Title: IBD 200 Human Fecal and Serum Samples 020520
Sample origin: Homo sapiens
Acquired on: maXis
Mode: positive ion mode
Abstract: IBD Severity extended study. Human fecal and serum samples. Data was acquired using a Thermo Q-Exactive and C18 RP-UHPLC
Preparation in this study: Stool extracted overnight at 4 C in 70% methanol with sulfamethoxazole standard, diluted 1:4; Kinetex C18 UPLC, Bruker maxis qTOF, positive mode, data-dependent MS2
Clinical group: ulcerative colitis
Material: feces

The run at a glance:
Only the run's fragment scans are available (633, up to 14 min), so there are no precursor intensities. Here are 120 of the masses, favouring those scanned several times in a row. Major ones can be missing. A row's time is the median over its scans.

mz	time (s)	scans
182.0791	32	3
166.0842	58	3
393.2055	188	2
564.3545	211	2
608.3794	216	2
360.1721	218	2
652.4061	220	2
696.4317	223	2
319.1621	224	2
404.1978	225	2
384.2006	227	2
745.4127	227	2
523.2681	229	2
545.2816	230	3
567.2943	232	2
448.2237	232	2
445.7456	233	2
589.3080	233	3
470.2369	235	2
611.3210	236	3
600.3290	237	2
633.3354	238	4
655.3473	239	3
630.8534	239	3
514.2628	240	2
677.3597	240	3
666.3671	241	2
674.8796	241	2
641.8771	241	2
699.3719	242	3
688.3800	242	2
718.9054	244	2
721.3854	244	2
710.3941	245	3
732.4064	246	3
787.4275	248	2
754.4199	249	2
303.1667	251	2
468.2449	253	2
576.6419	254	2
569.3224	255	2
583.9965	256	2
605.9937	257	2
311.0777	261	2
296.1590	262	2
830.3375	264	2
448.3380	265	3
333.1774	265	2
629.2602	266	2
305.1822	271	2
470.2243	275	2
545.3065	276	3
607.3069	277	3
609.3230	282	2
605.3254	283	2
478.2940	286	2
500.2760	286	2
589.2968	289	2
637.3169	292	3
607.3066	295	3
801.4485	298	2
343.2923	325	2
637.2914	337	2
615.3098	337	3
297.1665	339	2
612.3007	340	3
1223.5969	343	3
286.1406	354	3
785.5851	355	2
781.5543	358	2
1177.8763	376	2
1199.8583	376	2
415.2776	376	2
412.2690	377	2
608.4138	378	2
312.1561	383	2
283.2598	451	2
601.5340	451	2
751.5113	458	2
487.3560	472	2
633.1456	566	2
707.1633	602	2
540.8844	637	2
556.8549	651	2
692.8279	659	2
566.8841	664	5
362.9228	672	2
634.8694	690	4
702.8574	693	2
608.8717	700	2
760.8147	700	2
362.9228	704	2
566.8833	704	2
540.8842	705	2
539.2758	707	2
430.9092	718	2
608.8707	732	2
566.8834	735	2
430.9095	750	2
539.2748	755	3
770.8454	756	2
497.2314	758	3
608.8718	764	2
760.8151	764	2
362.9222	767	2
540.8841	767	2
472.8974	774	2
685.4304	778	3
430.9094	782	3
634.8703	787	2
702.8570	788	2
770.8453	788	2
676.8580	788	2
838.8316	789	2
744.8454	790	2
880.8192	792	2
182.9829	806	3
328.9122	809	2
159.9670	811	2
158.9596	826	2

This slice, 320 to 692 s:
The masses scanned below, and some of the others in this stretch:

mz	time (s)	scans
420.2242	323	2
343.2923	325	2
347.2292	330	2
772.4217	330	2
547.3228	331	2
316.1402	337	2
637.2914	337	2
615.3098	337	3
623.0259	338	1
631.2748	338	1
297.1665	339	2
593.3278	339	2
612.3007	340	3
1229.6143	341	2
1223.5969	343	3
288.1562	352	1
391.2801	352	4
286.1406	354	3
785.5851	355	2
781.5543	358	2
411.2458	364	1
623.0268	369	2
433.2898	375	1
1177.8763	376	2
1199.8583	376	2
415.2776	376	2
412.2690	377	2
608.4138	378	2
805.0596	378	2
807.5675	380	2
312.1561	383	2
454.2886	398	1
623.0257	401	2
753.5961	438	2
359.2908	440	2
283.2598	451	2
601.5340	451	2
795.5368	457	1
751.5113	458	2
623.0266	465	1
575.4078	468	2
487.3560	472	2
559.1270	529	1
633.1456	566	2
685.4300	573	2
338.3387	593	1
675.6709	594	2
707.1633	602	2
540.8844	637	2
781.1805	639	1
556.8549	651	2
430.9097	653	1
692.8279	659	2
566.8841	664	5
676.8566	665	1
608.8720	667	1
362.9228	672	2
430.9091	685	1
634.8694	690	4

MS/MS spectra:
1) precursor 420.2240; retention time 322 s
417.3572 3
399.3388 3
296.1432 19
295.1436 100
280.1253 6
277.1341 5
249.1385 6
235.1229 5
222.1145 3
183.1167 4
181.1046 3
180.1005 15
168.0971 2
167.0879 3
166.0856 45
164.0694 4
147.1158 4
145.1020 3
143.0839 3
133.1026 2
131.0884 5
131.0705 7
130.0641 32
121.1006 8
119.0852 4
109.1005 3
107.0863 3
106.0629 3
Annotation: Fragments: 295.1436 C18H19N2O2+, 166.0856 C9H12NO2+. Best ion formula, uncertain: C25H30N3O3+.

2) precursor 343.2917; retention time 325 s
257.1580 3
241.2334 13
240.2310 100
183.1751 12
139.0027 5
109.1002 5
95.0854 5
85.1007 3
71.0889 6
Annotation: Best ion formula, uncertain: C19H39N2O3+.

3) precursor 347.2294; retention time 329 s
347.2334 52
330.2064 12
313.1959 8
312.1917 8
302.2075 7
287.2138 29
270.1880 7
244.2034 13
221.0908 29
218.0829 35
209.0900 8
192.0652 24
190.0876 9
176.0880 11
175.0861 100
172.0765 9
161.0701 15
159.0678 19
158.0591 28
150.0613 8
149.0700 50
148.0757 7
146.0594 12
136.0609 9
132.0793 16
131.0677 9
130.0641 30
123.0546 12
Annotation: C20H31N2O3+; most likely C20H30N2O3 as [M+H]+. No structure assigned.

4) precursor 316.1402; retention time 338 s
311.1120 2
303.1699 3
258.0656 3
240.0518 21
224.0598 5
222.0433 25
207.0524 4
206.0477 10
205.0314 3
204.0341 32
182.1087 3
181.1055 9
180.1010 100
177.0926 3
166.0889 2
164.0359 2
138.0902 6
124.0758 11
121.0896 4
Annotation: Reads as calcium adduct ion (CaC13H26NO5+).

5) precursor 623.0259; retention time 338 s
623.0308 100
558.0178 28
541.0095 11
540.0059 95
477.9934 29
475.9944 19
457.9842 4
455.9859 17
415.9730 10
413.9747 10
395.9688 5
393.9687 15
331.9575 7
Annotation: Likely inorganic or metal-containing ion.

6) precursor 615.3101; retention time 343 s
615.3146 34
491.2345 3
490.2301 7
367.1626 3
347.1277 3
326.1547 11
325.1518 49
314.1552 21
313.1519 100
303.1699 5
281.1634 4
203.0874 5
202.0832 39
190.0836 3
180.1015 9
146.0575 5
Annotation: [M+Na]+ of C33H44N4O6; best candidate, uncertain: Urobilinogen, CCC1=C(C)C(Cc2[nH]c(Cc3[nH]c(CC4NC(=O)C(C)=C4CC)c(C)c3CCC(=O)O)c(CCC(=O)O)c2C)NC1=O.
Structure candidates for C33H44N4O6 [M+Na]+, most likely first: Urobilinogen, CCC1=C(C)C(Cc2[nH]c(Cc3[nH]c(CC4NC(=O)C(C)=C4CC)c(C)c3CCC(=O)O)c(CCC(=O)O)c2C)NC1=O: 57% | CCC1=C(C)C(Cc2[nH]c(Cc3[nH]c(CC4NC(=O)C(CC)=C4C)c(C)c3CCC(=O)O)c(CCC(=O)O)c2C)NC1=O: 16% | something else: 27%

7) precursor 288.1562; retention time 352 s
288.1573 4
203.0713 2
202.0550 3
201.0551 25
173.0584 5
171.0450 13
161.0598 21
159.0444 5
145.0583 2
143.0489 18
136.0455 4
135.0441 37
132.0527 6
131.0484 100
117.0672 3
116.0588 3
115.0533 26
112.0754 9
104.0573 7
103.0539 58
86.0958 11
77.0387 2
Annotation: C17H22NO3+; most likely C17H21NO3 as [M+H]+. No structure assigned. Likely class: Benzodioxoles.
Structure candidates for C17H21NO3 [M+H]+, most likely first: 5-(1,3-benzodioxol-5-yl)-1-piperidin-1-ylpent-4-en-1-one, O=C(CCC=Cc1ccc2c(c1)OCO2)N1CCCCC1 (in silico): 15% | something else: 85%

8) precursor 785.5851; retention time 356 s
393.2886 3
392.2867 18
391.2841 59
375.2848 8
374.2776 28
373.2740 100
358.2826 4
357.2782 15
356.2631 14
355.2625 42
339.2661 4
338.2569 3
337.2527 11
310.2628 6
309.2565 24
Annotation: Best ion formula, uncertain: C48H81O8+.

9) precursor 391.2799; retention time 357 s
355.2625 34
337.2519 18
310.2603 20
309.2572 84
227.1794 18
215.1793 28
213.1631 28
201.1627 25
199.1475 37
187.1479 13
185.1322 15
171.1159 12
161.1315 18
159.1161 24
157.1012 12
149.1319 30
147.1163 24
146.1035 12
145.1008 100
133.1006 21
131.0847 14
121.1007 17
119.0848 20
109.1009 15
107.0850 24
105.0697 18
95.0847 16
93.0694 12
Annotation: [M+H]+ of C24H38O4; best candidate, uncertain: 12-Ketolithocholic acid, CC(CCC(=O)O)C1CCC2C3CCC4CC(O)CCC4(C)C3CC(=O)C12C. Likely class: Steroids and steroid derivatives.
Structure candidates for C24H38O4 [M+H]+, most likely first: 12-Ketolithocholic acid, CC(CCC(=O)O)C1CCC2C3CCC4CC(O)CCC4(C)C3CC(=O)C12C: 56% | CC(CC(O)C(=O)O)C1CCC2C3CCC4CCCCC4(C)C3CC(=O)C12C: 5% | 7beta-Hydroxy-12-oxo-5beta-cholan-24-oic Acid, CC(CCC(=O)O)C1CCC2C3C(O)CC4CCCCC4(C)C3CC(=O)C12C: 4% | something else: 35%

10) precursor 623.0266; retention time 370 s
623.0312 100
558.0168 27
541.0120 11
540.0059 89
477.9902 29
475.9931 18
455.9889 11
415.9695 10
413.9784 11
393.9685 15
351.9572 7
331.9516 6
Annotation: Likely inorganic or metal-containing ion.

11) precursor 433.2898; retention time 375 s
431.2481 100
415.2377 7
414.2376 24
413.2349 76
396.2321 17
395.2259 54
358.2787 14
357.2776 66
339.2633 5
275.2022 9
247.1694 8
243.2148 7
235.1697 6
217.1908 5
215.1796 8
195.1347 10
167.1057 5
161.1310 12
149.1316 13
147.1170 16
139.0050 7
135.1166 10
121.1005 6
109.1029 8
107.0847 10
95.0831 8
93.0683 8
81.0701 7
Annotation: Best ion formula, uncertain: C24H42NaO5+. Another ion of the same compound would help confirm this. Some main peaks are unassigned, so the spectrum may be mixed.

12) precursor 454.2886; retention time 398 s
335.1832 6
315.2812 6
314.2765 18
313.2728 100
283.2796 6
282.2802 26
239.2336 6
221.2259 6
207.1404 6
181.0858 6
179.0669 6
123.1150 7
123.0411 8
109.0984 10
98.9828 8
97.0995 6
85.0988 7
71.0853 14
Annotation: C21H45NO7P+; most likely C21H44NO7P as [M+H]+. No structure assigned. A better scan would help confirm this.

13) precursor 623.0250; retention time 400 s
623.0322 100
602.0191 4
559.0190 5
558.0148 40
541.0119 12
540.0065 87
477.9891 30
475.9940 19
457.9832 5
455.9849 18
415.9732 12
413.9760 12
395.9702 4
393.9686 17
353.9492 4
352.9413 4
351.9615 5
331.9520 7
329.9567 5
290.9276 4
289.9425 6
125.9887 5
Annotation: Likely inorganic or metal-containing ion.

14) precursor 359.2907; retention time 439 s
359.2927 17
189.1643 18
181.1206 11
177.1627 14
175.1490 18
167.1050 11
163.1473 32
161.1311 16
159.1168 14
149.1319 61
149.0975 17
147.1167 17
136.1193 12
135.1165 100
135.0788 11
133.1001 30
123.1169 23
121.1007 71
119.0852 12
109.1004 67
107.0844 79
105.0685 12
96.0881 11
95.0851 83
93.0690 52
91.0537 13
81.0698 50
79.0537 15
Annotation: [M+H-H2O]+ of C24H40O3; best candidate, uncertain: Lithocholic acid, CC(CCC(=O)O)C1CCC2C3CCC4CC(O)CCC4(C)C3CCC12C.
Structure candidates for C24H40O3 [M+H-H2O]+, most likely first: Lithocholic acid, CC(CCC(=O)O)C1CCC2C3CCC4CC(O)CCC4(C)C3CCC12C: 60% | CC(CCC(=O)O)C1CCC2C3CCC4CCCC(O)C4(C)C3CCC12C: 4% | 7alpha-Hydroxy-5beta-cholan-24-oic Acid, CC(CCC(=O)O)C1CCC2C3C(O)CC4CCCCC4(C)C3CCC12C: 3% | something else: 33%

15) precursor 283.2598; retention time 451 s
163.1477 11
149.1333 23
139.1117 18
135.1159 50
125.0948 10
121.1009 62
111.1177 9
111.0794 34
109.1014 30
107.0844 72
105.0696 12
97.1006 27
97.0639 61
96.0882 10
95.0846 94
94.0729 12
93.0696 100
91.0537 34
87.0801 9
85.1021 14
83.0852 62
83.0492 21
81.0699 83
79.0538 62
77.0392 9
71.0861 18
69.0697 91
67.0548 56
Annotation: Peaks explained: 107.0844 C8H11+, 95.0846 C7H11+, 93.0696 C7H9+, 81.0699 C6H9+, 79.0538 C6H7+, 69.0697 C5H9+. Best ion formula, uncertain: C18H35O2+.

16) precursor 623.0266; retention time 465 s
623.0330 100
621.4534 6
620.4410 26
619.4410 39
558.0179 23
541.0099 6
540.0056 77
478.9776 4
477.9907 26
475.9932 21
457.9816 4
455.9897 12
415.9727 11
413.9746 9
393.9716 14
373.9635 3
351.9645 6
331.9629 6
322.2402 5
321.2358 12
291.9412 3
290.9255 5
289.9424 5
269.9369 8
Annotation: Likely inorganic or metal-containing ion. A better scan would help confirm this.

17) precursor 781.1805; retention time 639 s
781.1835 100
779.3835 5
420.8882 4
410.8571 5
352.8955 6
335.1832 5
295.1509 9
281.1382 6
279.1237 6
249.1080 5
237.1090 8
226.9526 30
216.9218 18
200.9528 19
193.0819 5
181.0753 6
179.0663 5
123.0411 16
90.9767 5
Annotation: Likely siloxane background ion. A better scan would help confirm this.

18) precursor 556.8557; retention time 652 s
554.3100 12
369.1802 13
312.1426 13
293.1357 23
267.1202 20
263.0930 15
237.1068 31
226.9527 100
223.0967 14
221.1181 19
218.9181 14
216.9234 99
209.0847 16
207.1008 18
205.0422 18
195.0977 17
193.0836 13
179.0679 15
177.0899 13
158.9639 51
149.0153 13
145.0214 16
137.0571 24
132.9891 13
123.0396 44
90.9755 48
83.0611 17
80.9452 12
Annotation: Likely inorganic or metal-containing ion. A better scan would help confirm this.

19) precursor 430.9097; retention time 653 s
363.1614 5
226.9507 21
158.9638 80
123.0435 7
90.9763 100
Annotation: Likely salt cluster ion.

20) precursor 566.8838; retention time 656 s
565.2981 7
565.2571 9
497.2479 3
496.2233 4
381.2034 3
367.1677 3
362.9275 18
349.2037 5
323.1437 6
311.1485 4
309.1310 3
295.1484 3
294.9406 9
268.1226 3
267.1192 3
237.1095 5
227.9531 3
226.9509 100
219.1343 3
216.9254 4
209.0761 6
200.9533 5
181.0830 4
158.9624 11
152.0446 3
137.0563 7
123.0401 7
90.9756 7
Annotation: Likely inorganic or metal-containing ion. A better scan would help confirm this.

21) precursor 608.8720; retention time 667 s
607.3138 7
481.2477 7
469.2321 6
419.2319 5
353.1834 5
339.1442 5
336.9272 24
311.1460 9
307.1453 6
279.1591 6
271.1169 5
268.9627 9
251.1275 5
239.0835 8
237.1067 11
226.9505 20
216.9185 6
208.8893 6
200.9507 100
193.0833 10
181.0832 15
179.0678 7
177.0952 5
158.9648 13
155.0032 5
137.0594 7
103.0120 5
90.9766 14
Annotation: Likely inorganic or metal-containing ion. A better scan would help confirm this.

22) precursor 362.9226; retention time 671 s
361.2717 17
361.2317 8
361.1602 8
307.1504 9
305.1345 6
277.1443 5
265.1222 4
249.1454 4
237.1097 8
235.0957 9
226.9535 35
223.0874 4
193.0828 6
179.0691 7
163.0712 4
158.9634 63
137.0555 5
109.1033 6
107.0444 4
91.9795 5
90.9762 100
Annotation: Likely salt cluster ion.

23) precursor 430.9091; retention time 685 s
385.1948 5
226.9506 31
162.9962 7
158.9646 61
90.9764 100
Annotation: Likely inorganic or metal-containing ion.

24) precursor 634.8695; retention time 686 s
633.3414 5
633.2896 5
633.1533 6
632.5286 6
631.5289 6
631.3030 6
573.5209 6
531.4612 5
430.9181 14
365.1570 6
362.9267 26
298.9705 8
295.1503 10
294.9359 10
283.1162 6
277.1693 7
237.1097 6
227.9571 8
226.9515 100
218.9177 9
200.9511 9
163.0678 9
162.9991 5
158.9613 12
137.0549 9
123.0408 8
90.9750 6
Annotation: Likely inorganic or metal-containing ion. A better scan would help confirm this.

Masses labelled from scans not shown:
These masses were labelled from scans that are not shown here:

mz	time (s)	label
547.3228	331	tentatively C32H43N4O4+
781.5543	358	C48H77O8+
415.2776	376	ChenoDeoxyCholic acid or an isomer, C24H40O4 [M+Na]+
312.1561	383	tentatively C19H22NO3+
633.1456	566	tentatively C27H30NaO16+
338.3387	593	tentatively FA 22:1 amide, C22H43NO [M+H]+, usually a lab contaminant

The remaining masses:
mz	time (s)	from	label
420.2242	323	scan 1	tentatively C25H30N3O3+
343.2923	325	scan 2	tentatively C19H39N2O3+
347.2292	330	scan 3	probably C20H30N2O3 [M+H]+
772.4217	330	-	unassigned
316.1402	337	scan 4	probably a calcium adduct ion
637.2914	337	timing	probably [M+2Na-H]+ of the molecule that gives 615.3098 (tentatively Urobilinogen)
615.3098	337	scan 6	tentatively Urobilinogen, C33H44N4O6 [M+Na]+
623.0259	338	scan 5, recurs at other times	probably an inorganic or metal-containing ion (perhaps background, or a peak's tail)
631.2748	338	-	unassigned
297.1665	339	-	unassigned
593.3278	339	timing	probably [M+H]+ of the molecule that gives 615.3098 (tentatively Urobilinogen)
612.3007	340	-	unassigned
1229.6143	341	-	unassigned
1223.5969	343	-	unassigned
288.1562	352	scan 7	probably C17H21NO3 [M+H]+
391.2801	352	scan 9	tentatively 12-Ketolithocholic acid, C24H38O4 [M+H]+
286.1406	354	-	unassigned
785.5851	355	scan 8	tentatively C48H81O8+
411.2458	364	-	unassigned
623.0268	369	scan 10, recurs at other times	probably an inorganic or metal-containing ion (perhaps background, or a peak's tail)
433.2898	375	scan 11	tentatively C24H42NaO5+ (the spectrum may be mixed)
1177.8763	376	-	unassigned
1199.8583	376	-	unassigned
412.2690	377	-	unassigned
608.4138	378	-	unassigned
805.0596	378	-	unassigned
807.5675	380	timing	probably [2M+Na]+ of the molecule that gives 415.2776 (ChenoDeoxyCholic acid or an isomer)
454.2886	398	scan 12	probably C21H44NO7P [M+H]+
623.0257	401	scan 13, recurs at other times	probably an inorganic or metal-containing ion (perhaps background, or a peak's tail)
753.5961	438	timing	probably [2M+H]+ of the molecule that gives 359.2908 (tentatively Lithocholic acid)
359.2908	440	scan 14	tentatively Lithocholic acid, C24H40O3 [M+H-H2O]+
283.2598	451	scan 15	tentatively C18H35O2+
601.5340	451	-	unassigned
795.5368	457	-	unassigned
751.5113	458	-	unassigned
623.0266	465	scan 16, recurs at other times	probably an inorganic or metal-containing ion (perhaps background, or a peak's tail)
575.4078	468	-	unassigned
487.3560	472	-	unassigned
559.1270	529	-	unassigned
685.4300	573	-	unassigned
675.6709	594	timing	probably [2M+H]+ of the molecule that gives 338.3387 (tentatively FA 22:1 amide), usually a lab contaminant
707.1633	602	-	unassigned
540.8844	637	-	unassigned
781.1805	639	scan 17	probably a siloxane background ion
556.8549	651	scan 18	probably an inorganic or metal-containing ion
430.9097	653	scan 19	probably a salt cluster ion
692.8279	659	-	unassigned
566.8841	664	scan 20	probably an inorganic or metal-containing ion
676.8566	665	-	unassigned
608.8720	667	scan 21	probably an inorganic or metal-containing ion
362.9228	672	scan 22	probably a salt cluster ion
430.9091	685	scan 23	probably an inorganic or metal-containing ion
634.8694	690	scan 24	probably an inorganic or metal-containing ion

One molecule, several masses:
- At 337 s, 3 masses probably come from one molecule, tentatively Urobilinogen (C33H44N4O6): 615.3098 [M+Na]+, 593.3278 [M+H]+ and 637.2914 [M+2Na-H]+.
- At 376 s, 2 masses probably come from one molecule, ChenoDeoxyCholic acid or an isomer (C24H40O4): 415.2776 [M+Na]+ and 807.5675 [2M+Na]+.
- At 440 s, 2 masses probably come from one molecule, tentatively Lithocholic acid (C24H40O3): 359.2908 [M+H-H2O]+ and 753.5961 [2M+H]+.
- At 593 s, 2 masses probably come from one molecule, tentatively FA 22:1 amide (C22H43NO), usually a lab contaminant: 338.3387 [M+H]+ and 675.6709 [2M+H]+.